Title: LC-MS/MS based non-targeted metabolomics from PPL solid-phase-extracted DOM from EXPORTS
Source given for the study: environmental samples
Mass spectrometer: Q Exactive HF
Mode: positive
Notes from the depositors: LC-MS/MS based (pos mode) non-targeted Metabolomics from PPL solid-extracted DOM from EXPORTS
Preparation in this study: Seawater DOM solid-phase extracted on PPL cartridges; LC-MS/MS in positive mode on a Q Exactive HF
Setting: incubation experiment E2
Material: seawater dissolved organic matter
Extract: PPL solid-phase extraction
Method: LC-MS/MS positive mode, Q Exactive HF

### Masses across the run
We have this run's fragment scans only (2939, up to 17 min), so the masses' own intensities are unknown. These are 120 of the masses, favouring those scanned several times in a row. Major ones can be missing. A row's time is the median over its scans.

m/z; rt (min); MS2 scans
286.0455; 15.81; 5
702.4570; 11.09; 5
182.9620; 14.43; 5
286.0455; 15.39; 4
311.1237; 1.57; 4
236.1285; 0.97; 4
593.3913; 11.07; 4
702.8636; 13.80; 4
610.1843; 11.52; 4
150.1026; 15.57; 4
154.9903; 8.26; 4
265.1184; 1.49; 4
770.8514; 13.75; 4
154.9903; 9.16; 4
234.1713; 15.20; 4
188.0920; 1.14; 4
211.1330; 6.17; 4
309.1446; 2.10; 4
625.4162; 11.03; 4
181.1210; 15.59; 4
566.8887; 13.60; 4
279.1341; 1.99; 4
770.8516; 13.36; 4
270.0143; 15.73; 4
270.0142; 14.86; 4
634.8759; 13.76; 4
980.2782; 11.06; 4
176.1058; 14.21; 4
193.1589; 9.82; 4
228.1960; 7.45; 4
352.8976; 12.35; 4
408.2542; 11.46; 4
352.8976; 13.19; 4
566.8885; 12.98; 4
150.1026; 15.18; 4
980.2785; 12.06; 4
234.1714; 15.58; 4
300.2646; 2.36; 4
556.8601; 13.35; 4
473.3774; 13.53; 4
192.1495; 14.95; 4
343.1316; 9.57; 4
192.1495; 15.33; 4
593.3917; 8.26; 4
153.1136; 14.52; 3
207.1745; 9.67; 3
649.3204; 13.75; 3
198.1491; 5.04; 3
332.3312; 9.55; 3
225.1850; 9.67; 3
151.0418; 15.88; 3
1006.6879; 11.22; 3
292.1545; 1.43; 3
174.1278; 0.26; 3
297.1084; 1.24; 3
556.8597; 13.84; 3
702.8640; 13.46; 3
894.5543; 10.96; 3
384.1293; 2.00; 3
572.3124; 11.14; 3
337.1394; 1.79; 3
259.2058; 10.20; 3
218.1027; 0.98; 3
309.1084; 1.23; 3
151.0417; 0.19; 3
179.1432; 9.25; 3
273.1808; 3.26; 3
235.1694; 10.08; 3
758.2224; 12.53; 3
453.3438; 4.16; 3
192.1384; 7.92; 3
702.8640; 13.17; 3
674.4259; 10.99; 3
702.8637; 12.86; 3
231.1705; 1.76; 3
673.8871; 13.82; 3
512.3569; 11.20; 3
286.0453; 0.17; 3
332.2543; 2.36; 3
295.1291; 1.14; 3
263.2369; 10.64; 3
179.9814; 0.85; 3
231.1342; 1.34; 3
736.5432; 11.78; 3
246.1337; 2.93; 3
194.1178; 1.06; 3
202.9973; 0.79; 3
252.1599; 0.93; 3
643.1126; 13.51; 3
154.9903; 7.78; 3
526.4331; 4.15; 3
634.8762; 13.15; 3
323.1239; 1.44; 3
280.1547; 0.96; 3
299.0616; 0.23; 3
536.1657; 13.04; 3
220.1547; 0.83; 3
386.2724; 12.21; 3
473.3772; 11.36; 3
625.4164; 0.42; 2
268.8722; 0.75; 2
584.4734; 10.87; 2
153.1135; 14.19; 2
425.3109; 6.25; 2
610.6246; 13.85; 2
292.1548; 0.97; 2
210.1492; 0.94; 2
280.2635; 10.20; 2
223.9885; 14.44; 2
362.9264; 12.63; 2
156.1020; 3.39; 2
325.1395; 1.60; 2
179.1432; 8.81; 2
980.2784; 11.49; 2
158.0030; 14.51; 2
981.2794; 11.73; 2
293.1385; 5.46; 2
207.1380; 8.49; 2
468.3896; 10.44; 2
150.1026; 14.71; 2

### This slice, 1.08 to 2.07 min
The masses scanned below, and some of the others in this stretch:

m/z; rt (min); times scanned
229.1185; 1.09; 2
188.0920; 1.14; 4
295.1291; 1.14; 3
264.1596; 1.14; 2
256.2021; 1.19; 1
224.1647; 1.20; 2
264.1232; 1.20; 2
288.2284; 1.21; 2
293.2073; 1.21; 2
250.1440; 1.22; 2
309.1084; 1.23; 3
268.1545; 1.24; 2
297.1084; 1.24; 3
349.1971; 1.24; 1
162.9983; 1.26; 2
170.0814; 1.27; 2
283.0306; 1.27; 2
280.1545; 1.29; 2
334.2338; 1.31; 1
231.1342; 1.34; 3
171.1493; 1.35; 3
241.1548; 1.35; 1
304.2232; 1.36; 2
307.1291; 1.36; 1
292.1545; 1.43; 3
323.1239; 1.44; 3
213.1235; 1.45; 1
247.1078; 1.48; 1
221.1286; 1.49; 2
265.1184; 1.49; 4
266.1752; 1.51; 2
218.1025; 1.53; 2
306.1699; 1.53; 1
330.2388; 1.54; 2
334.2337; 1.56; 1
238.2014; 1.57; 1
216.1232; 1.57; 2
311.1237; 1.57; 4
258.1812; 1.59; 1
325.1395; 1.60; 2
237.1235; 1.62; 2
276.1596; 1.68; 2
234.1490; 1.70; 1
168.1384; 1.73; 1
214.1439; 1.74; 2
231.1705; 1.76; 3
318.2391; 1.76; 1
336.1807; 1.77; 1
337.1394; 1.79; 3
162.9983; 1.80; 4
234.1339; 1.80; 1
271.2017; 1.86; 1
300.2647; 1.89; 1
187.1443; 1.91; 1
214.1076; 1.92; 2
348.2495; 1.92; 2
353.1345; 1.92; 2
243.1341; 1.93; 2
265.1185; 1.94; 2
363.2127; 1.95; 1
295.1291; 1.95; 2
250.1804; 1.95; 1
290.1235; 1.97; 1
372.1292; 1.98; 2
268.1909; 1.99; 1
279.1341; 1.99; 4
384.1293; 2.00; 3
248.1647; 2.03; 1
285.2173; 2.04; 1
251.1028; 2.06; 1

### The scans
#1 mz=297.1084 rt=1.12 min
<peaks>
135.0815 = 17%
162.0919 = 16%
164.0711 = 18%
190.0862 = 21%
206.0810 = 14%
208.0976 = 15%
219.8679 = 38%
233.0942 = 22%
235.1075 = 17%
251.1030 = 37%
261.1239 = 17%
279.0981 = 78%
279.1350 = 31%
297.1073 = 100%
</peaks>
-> Ion C13H17N2O6+, likely [M+H]+ of C13H16N2O6; structure open. (p = 0.76).
Ranked candidates for C13H16N2O6 [M+H]+:
0.13 O=C(O)CCCN=CC=C1C=C(C(=O)O)NC(C(=O)O)C1
0.04 O=C(O)CCC(N=CC=C1C=C(C(=O)O)NCC1)C(=O)O
0.04 Cc1ncc(CO)c(C=NC(CCC(=O)O)C(=O)O)c1O
0.79 something else
Annotated peaks:
m/z 297.1073 C13H17N2O6+ (precursor)
m/z 279.0981 C13H15N2O5+ (H2O lost)
m/z 251.1030 C12H15N2O4+ (CH2O2 lost)
m/z 235.1075 C12H15N2O3+ (CH2O3 lost)
m/z 208.0976 C11H14NO3+ (C2H3NO3 lost)
m/z 206.0810 C11H12NO3+ (C2H5NO3 lost)
m/z 190.0862 C11H12NO2+ (C2H5NO4 lost)
m/z 164.0711 C9H10NO2+ (C4H7NO4 lost)
m/z 162.0919 C10H12NO+ (C3H5NO5 lost)
m/z 135.0815 C9H11O+ (C4H6N2O5 lost)

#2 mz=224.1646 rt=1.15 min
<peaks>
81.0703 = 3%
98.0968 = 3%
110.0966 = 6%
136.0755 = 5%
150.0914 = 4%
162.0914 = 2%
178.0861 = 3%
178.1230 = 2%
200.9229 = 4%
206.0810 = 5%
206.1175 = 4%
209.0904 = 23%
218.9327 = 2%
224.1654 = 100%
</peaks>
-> Tentative composition C13H22NO2+. This scan alone may not settle the call.

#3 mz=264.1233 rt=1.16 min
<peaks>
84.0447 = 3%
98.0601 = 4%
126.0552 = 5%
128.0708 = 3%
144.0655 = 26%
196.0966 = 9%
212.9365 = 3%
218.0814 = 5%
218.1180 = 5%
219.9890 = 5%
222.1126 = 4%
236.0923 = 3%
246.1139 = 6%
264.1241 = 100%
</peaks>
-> Ion C14H18NO4+, likely [M+H]+ of C14H17NO4; structure open. (p = 0.72).
Annotated peaks:
m/z 264.1241 C14H18NO4+ (precursor)
m/z 246.1139 C14H16NO3+ (H2O lost)
m/z 236.0923 C12H14NO4+ (C2H4 lost)
m/z 222.1126 C12H16NO3+ (C2H2O lost)
m/z 218.1180 C13H16NO2+ (CH2O2 lost)
m/z 218.0814 C12H12NO3+ (C2H6O lost)
m/z 196.0966 C10H14NO3+ (C4H4O lost)
m/z 144.0655 C6H10NO3+ (C8H8O lost)
m/z 128.0708 C6H10NO2+ (C8H8O2 lost)
m/z 126.0552 C6H8NO2+ (C8H10O2 lost)
m/z 98.0601 C5H8NO+ (C9H10O3 lost)
m/z 84.0447 C4H6NO+ (C10H12O3 lost)

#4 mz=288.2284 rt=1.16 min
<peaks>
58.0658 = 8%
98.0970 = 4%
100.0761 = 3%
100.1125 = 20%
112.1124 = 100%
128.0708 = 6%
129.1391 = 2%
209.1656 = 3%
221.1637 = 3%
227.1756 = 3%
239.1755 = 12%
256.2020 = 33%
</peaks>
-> Tentative composition C14H30N3O3+. (p = 0.58).
Annotated peaks:
m/z 256.2020 C13H26N3O2+ (CH4O lost)
m/z 239.1755 C13H23N2O2+
m/z 128.0708 C6H10NO2+ (C8H20N2O lost)
m/z 112.1124 C7H14N+ (C7H16N2O3 lost)
m/z 100.1125 C6H14N+ (C8H16N2O3 lost)
m/z 98.0970 C6H12N+ (C8H18N2O3 lost)
m/z 58.0658 C3H8N+

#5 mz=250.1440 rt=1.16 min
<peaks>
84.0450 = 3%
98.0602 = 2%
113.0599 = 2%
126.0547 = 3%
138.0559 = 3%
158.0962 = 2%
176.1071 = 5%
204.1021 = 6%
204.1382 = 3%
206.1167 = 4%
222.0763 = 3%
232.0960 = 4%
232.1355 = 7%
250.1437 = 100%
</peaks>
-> Tentative composition C14H20NO3+. (p = 0.83).
Annotated peaks:
m/z 250.1437 C14H20NO3+ (precursor)
m/z 204.1382 C13H18NO+ (CH2O2 lost)
m/z 204.1021 C12H14NO2+ (C2H6O lost)
m/z 176.1071 C11H14NO+ (C3H6O2 lost)
m/z 158.0962 C11H12N+ (C3H8O3 lost)
m/z 138.0559 C7H8NO2+ (C7H12O lost)
m/z 126.0547 C6H8NO2+ (C8H12O lost)
m/z 113.0599 C6H9O2+ (C8H11NO lost)
m/z 98.0602 C5H8NO+ (C9H12O2 lost)
m/z 84.0450 C4H6NO+ (C10H14O2 lost)

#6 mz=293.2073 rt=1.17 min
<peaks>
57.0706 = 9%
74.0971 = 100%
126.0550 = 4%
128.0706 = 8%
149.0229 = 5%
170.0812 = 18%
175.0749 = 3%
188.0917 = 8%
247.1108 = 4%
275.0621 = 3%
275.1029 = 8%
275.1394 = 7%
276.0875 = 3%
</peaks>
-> Tentative composition C13H29N2O5+. Another ion of the same compound would help confirm this. (p = 0.79).
Annotated peaks:
m/z 128.0706 C6H10NO2+
m/z 74.0971 C4H12N+
m/z 57.0706 C4H9+

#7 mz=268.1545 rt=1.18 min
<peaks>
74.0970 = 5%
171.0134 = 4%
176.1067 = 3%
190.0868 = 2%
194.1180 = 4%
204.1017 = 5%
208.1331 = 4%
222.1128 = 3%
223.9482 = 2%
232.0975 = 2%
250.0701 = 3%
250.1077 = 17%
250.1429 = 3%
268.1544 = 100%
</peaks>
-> Tentative composition C14H22NO4+.

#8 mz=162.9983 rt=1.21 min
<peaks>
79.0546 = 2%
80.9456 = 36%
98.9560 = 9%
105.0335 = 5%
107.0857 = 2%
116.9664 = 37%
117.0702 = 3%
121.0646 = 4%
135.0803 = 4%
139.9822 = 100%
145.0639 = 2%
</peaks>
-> Reads as inorganic or metal-containing ion. (p = 0.80)

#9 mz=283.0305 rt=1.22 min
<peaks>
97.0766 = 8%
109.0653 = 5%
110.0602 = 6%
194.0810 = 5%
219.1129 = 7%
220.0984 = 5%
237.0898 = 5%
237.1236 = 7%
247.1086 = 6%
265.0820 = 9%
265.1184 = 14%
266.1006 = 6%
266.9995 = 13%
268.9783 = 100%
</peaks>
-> No annotation.

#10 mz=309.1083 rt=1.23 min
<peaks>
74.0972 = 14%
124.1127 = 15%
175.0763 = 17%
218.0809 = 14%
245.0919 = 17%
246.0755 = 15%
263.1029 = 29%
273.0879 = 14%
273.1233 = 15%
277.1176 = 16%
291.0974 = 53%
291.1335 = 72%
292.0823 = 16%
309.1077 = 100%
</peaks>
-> Ion C14H17N2O6+, likely [M+H]+ of C14H16N2O6; structure open.

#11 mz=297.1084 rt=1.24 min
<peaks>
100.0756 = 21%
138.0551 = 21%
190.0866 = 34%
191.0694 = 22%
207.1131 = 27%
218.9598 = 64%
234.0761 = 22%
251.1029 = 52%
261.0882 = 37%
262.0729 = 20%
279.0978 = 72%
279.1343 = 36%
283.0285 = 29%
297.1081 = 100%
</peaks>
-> Ion C13H17N2O6+, likely [M+H]+ of C13H16N2O6; structure open. (p = 0.82).
Annotated peaks:
m/z 297.1081 C13H17N2O6+ (precursor)
m/z 279.0978 C13H15N2O5+ (H2O lost)
m/z 261.0882 C13H13N2O4+ (2 H2O lost)
m/z 251.1029 C12H15N2O4+ (CH2O2 lost)
m/z 234.0761 C12H12NO4+ (CH5NO2 lost)
m/z 207.1131 C11H15N2O2+ (C2H2O4 lost)
m/z 190.0866 C11H12NO2+ (C2H5NO4 lost)
m/z 138.0551 C7H8NO2+ (C6H9NO4 lost)
m/z 100.0756 C5H10NO+ (C8H7NO5 lost)

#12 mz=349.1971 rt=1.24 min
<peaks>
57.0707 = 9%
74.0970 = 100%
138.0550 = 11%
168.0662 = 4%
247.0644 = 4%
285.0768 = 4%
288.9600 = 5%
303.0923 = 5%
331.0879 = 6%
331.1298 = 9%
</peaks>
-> Candidate ion formulas, none certain: C15H29N2O7+ 0.35. Low-mass fragments fit 138.0550 C7H8NO2+, 74.0970 C4H12N+.

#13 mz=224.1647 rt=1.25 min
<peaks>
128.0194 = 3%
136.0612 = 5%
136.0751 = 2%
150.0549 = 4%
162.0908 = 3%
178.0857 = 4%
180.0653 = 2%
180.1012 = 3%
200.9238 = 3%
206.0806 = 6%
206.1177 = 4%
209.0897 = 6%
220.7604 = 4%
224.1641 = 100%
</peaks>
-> Tentative composition C13H22NO2+.

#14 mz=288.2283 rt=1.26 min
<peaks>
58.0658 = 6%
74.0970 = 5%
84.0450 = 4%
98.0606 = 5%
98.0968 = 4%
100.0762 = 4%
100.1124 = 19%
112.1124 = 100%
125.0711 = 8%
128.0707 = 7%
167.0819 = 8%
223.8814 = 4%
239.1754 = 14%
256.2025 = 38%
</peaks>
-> Tentative composition C14H30N3O3+. (p = 0.58).
Annotated peaks:
m/z 256.2025 C13H26N3O2+ (CH4O lost)
m/z 239.1754 C13H23N2O2+
m/z 128.0707 C6H10NO2+ (C8H20N2O lost)
m/z 125.0711 C6H9N2O+
m/z 112.1124 C7H14N+ (C7H16N2O3 lost)
m/z 100.1124 C6H14N+ (C8H16N2O3 lost)
m/z 98.0968 C6H12N+ (C8H18N2O3 lost)
m/z 98.0606 C5H8NO+ (C9H22N2O2 lost)
m/z 84.0450 C4H6NO+
m/z 74.0970 C4H12N+
m/z 58.0658 C3H8N+

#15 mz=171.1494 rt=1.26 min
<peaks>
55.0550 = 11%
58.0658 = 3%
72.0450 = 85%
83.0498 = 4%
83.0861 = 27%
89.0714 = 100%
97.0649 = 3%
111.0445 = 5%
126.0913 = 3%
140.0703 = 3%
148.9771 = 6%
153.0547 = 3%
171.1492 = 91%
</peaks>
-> Ion C9H19N2O+, likely [M+H]+ of C9H18N2O; structure open. (p = 0.89).
Ranked candidates for C9H18N2O [M+H]+:
0.14 3-Cyclohexyl-1,1-dimethylurea, CN(C)C(=O)NC1CCCCC1
0.86 something else
Annotated peaks:
m/z 171.1492 C9H19N2O+ (precursor)
m/z 89.0714 C3H9N2O+ (C6H10 lost)
m/z 83.0861 C6H11+ (C3H8N2O lost)
m/z 83.0498 C5H7O+ (C4H12N2 lost)
m/z 72.0450 C3H6NO+ (C6H13N lost)
m/z 55.0550 C4H7+ (C5H12N2O lost)

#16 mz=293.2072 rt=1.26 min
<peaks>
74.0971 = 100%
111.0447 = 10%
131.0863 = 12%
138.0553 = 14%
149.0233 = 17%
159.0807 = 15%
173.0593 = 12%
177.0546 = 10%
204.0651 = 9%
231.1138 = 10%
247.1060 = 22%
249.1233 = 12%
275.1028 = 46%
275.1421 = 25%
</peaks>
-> Tentative composition C13H29N2O5+. Another ion of the same compound would help confirm this. (p = 0.86).
Annotated peaks:
m/z 159.0807 C11H11O+
m/z 138.0553 C7H8NO2+
m/z 131.0863 C10H11+
m/z 111.0447 C6H7O2+
m/z 74.0971 C4H12N+

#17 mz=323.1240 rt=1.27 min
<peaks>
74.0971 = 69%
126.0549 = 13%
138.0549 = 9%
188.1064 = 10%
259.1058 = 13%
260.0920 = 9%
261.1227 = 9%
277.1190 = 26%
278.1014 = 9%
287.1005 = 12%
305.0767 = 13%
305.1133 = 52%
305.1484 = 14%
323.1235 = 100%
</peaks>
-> Tentative composition C15H19N2O6+. (p = 0.55).
Annotated peaks:
m/z 323.1235 C15H19N2O6+ (precursor)
m/z 305.1133 C15H17N2O5+ (H2O lost)
m/z 277.1190 C14H17N2O4+ (CH2O2 lost)
m/z 260.0920 C14H14NO4+ (CH5NO2 lost)
m/z 259.1058 C11H17NO6+•
m/z 138.0549 C7H8NO2+ (C8H11NO4 lost)
m/z 126.0549 C6H8NO2+ (C9H11NO4 lost)
m/z 74.0971 C4H12N+

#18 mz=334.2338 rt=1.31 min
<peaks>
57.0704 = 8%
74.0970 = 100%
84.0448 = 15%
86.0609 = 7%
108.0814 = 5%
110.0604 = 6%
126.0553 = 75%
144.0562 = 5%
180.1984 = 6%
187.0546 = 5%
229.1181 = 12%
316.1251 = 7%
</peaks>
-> Tentative composition C15H32N3O5+. Another ion of the same compound would help confirm this. (p = 0.83).
Annotated peaks:
m/z 144.0562 C8H6N3+
m/z 126.0553 C6H8NO2+
m/z 110.0604 C6H8NO+
m/z 108.0814 C7H10N+
m/z 86.0609 C4H8NO+
m/z 84.0448 C4H6NO+
m/z 74.0970 C4H12N+
m/z 57.0704 C4H9+

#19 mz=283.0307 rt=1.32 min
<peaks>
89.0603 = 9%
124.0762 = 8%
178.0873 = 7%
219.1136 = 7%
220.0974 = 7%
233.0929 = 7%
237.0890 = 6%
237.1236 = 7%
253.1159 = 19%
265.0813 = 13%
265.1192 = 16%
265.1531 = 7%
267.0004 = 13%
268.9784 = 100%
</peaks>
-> Unknown.

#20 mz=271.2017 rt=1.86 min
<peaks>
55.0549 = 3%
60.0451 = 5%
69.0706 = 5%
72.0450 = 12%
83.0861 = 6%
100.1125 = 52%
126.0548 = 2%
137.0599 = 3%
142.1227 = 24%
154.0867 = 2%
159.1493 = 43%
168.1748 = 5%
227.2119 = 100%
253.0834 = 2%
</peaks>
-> Ion C14H27N2O3+, likely [M+H]+ of C14H26N2O3; structure open. (p = 0.86). Class: Carboxylic acids and derivatives.
Annotated peaks:
m/z 227.2119 C13H27N2O+ (CO2 lost)
m/z 168.1748 C11H22N+ (C3H5NO3 lost)
m/z 159.1493 C8H19N2O+ (C6H8O2 lost)
m/z 142.1227 C8H16NO+ (C6H11NO2 lost)
m/z 100.1125 C6H14N+ (C8H13NO3 lost)
m/z 83.0861 C6H11+ (C8H16N2O3 lost)
m/z 72.0450 C3H6NO+ (C11H21NO2 lost)
m/z 69.0706 C5H9+
m/z 60.0451 C2H6NO+

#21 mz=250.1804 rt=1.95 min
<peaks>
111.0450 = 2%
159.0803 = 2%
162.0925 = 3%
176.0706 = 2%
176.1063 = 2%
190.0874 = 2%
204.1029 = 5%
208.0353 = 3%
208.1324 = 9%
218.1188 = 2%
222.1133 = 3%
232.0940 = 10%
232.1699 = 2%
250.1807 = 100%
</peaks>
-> Ion C15H24NO2+, likely [M+H]+ of C15H23NO2; structure open.

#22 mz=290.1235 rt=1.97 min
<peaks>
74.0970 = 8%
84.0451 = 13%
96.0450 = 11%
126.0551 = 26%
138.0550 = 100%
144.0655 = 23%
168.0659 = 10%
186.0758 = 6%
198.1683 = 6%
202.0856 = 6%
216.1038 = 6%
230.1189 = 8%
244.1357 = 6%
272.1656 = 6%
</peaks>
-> Ion C12H20NO7+, likely [M+H]+ of C12H19NO7; structure open. (p = 0.76).
Ranked candidates for C12H19NO7 [M+H]+:
0.11 CC(=O)N(C(=O)C1CC1)C1C(O)OC(CO)C(O)C1O (in silico)
0.03 C=C(C)C(=O)N(C(C)=O)C1C(O)OC(CO)C(O)C1O (in silico)
0.86 something else
Annotated peaks:
m/z 186.0758 C8H12NO4+ (C4H8O3 lost)
m/z 168.0659 C8H10NO3+ (C4H10O4 lost)
m/z 144.0655 C6H10NO3+ (C6H10O4 lost)
m/z 138.0550 C7H8NO2+ (C5H12O5 lost)
m/z 126.0551 C6H8NO2+ (C6H12O5 lost)
m/z 96.0450 C5H6NO+ (C7H14O6 lost)
m/z 84.0451 C4H6NO+
m/z 74.0970 C4H12N+

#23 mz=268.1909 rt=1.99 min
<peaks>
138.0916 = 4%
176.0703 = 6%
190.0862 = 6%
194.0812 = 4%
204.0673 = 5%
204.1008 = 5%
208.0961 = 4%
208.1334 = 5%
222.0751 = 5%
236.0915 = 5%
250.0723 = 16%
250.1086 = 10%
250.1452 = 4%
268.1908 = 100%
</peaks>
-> Tentative composition C15H26NO3+.

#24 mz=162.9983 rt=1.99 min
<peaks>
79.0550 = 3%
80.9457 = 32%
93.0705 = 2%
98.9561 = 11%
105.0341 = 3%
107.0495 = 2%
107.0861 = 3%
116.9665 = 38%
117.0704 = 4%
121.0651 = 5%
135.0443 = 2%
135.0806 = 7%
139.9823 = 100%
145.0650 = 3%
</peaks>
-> Reads as inorganic or metal-containing ion. This scan alone may not settle the call. (p = 0.78)

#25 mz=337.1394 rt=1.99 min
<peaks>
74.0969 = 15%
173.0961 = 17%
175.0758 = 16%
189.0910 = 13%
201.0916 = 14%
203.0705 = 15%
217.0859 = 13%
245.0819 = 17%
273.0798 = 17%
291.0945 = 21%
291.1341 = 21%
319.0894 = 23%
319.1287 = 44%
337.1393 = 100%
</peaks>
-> Ion C16H21N2O6+, likely [M+H]+ of C16H20N2O6; structure open. This scan alone may not settle the call. (p = 0.77).
Annotated peaks:
m/z 337.1393 C16H21N2O6+ (precursor)
m/z 291.1341 C15H19N2O4+ (CH2O2 lost)
m/z 245.0819 C14H13O4+ (C2H8N2O2 lost)
m/z 217.0859 C13H13O3+ (C3H8N2O3 lost)
m/z 203.0705 C12H11O3+ (C4H10N2O3 lost)
m/z 201.0916 C13H13O2+ (C3H8N2O4 lost)
m/z 189.0910 C12H13O2+ (C4H8N2O4 lost)
m/z 175.0758 C11H11O2+ (C5H10N2O4 lost)
m/z 173.0961 C12H13O+ (C4H8N2O5 lost)
m/z 74.0969 C4H12N+

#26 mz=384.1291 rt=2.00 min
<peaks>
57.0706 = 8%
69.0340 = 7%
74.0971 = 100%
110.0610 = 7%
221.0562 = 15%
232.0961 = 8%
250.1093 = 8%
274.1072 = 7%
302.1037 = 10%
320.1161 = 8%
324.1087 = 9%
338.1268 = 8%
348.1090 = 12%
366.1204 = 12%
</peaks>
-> Ion formula C17H22NO9+; adduct and structure open. This scan alone may not settle the call. (p = 0.92).
Annotated peaks:
m/z 366.1204 C17H20NO8+ (H2O lost)
m/z 348.1090 C17H18NO7+ (2 H2O lost)
m/z 324.1087 C15H18NO7+ (C2H4O2 lost)
m/z 302.1037 C16H16NO5+
m/z 274.1072 C15H16NO4+ (C2H6O5 lost)
m/z 110.0610 C6H8NO+
m/z 74.0971 C4H12N+
m/z 69.0340 C4H5O+
m/z 57.0706 C4H9+

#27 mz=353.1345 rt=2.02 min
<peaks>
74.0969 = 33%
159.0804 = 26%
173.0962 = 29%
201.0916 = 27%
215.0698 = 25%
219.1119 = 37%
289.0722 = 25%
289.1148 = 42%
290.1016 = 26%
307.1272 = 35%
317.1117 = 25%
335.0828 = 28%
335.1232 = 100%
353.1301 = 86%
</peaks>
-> Tentative composition C16H21N2O7+.

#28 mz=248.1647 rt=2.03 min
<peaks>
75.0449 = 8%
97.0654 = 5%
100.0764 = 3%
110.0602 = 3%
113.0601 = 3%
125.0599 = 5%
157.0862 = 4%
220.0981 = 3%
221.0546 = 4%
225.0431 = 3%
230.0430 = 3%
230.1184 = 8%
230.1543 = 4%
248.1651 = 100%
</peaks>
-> Ion C15H22NO2+, likely [M+H]+ of C15H21NO2; structure open. (p = 0.87).
Ranked candidates for C15H21NO2 [M+H]+:
0.15 Meperidine, CCOC(=O)C1(c2ccccc2)CCN(C)CC1
0.03 Desmethylprodine, CCC(=O)OC1(c2ccccc2)CCN(C)CC1
0.82 something else
Annotated peaks:
m/z 248.1651 C15H22NO2+ (precursor)
m/z 230.1543 C15H20NO+ (H2O lost)
m/z 125.0599 C7H9O2+ (C8H13N lost)
m/z 113.0601 C6H9O2+ (C9H13N lost)
m/z 110.0602 C6H8NO+ (C9H14O lost)
m/z 100.0764 C5H10NO+ (C10H12O lost)
m/z 97.0654 C6H9O+ (C9H13NO lost)
m/z 75.0449 C3H7O2+ (C12H15N lost)

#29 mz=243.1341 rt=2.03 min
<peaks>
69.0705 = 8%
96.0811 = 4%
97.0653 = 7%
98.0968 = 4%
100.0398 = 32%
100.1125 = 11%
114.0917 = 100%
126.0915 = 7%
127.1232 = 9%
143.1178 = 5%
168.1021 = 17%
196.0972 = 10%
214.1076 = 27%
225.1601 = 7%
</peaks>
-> Tentative composition C11H19N2O4+. (p = 0.64).
Annotated peaks:
m/z 214.1076 C10H16NO4+ (CH3N lost)
m/z 196.0972 C10H14NO3+ (CH5NO lost)
m/z 168.1021 C9H14NO2+ (C2H5NO2 lost)
m/z 143.1178 C7H15N2O+ (C4H4O3 lost)
m/z 127.1232 C7H15N2+ (C4H4O4 lost)
m/z 126.0915 C7H12NO+ (C4H7NO3 lost)
m/z 114.0917 C6H12NO+ (C5H7NO3 lost)
m/z 100.1125 C6H14N+ (C5H5NO4 lost)
m/z 100.0398 C4H6NO2+ (C7H13NO2 lost)
m/z 98.0968 C6H12N+ (C5H7NO4 lost)
m/z 97.0653 C6H9O+ (C5H10N2O3 lost)
m/z 96.0811 C6H10N+ (C5H9NO4 lost)
m/z 69.0705 C5H9+ (C6H10N2O4 lost)

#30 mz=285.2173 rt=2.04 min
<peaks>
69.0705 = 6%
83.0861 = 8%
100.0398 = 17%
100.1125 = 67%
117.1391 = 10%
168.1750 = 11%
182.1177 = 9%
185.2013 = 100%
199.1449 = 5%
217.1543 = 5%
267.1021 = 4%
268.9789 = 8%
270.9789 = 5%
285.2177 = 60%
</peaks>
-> Candidate ion formulas, none certain: C15H29N2O3+ 0.76. If right, neutral C15H28N2O3, [M+H]+. Under C15H29N2O3+: assigned ions: 199.1449 C10H19N2O2+, 185.2013 C11H25N2+, 182.1177 C10H16NO2+, 168.1750 C11H22N+, 117.1391 C6H17N2+, 100.1125 C6H14N+, 100.0398 C4H6NO2+, 83.0861 C6H11+, 69.0705 C5H9+.

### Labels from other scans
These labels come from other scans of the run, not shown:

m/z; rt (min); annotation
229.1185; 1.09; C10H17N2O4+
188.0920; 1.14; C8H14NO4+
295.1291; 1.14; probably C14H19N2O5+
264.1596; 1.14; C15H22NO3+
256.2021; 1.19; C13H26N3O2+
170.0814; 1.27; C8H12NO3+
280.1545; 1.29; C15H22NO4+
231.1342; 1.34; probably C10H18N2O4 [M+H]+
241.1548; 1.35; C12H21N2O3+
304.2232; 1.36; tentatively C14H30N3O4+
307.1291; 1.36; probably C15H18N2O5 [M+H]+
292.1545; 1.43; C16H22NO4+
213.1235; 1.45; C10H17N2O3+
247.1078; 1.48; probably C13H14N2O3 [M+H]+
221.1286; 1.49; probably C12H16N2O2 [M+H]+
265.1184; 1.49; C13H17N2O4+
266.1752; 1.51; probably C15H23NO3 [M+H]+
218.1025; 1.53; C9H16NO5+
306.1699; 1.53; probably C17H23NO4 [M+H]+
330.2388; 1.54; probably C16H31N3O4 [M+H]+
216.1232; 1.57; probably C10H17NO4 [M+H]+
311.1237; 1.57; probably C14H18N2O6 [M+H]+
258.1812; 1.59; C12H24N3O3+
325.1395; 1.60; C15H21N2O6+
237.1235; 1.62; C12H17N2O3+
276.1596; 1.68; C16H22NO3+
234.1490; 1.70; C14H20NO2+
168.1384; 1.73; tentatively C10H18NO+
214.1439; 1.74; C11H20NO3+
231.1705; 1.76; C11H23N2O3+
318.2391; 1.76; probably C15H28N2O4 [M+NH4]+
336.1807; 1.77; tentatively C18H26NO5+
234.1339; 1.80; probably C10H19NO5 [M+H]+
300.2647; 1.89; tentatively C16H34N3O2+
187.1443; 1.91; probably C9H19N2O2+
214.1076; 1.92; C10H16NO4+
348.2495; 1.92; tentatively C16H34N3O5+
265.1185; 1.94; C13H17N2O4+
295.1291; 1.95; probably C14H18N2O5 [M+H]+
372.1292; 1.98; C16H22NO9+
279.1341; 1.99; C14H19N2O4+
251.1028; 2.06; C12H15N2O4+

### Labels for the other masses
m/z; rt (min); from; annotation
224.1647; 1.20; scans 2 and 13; tentatively C13H22NO2+
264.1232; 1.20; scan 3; probably C14H17NO4 [M+H]+
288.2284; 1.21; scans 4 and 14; tentatively C14H30N3O3+
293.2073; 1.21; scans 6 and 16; tentatively C13H29N2O5+
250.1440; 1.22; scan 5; tentatively C14H20NO3+
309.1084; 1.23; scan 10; probably C14H16N2O6 [M+H]+
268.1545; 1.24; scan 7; tentatively C14H22NO4+
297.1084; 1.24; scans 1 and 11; probably C13H16N2O6 [M+H]+
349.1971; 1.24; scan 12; unassigned
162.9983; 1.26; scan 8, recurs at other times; probably an inorganic or metal-containing ion (perhaps background, or a peak's tail)
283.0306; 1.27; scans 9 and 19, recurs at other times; unassigned (perhaps background, or a peak's tail)
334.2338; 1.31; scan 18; tentatively C15H32N3O5+
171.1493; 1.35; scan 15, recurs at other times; probably C9H18N2O [M+H]+ (perhaps background, or a peak's tail)
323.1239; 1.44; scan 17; tentatively C15H19N2O6+
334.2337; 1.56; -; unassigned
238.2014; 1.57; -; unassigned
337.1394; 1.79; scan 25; probably C16H20N2O6 [M+H]+
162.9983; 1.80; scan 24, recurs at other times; probably an inorganic or metal-containing ion (perhaps background, or a peak's tail)
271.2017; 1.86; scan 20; probably C14H26N2O3 [M+H]+
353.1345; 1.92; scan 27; tentatively C16H21N2O7+
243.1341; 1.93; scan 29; tentatively C11H19N2O4+
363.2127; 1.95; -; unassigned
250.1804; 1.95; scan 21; probably C15H23NO2 [M+H]+
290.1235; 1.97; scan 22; probably C12H19NO7 [M+H]+
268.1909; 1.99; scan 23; tentatively C15H26NO3+
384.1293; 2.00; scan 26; probably C17H22NO9+
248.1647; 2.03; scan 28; probably C15H21NO2 [M+H]+
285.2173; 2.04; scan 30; unassigned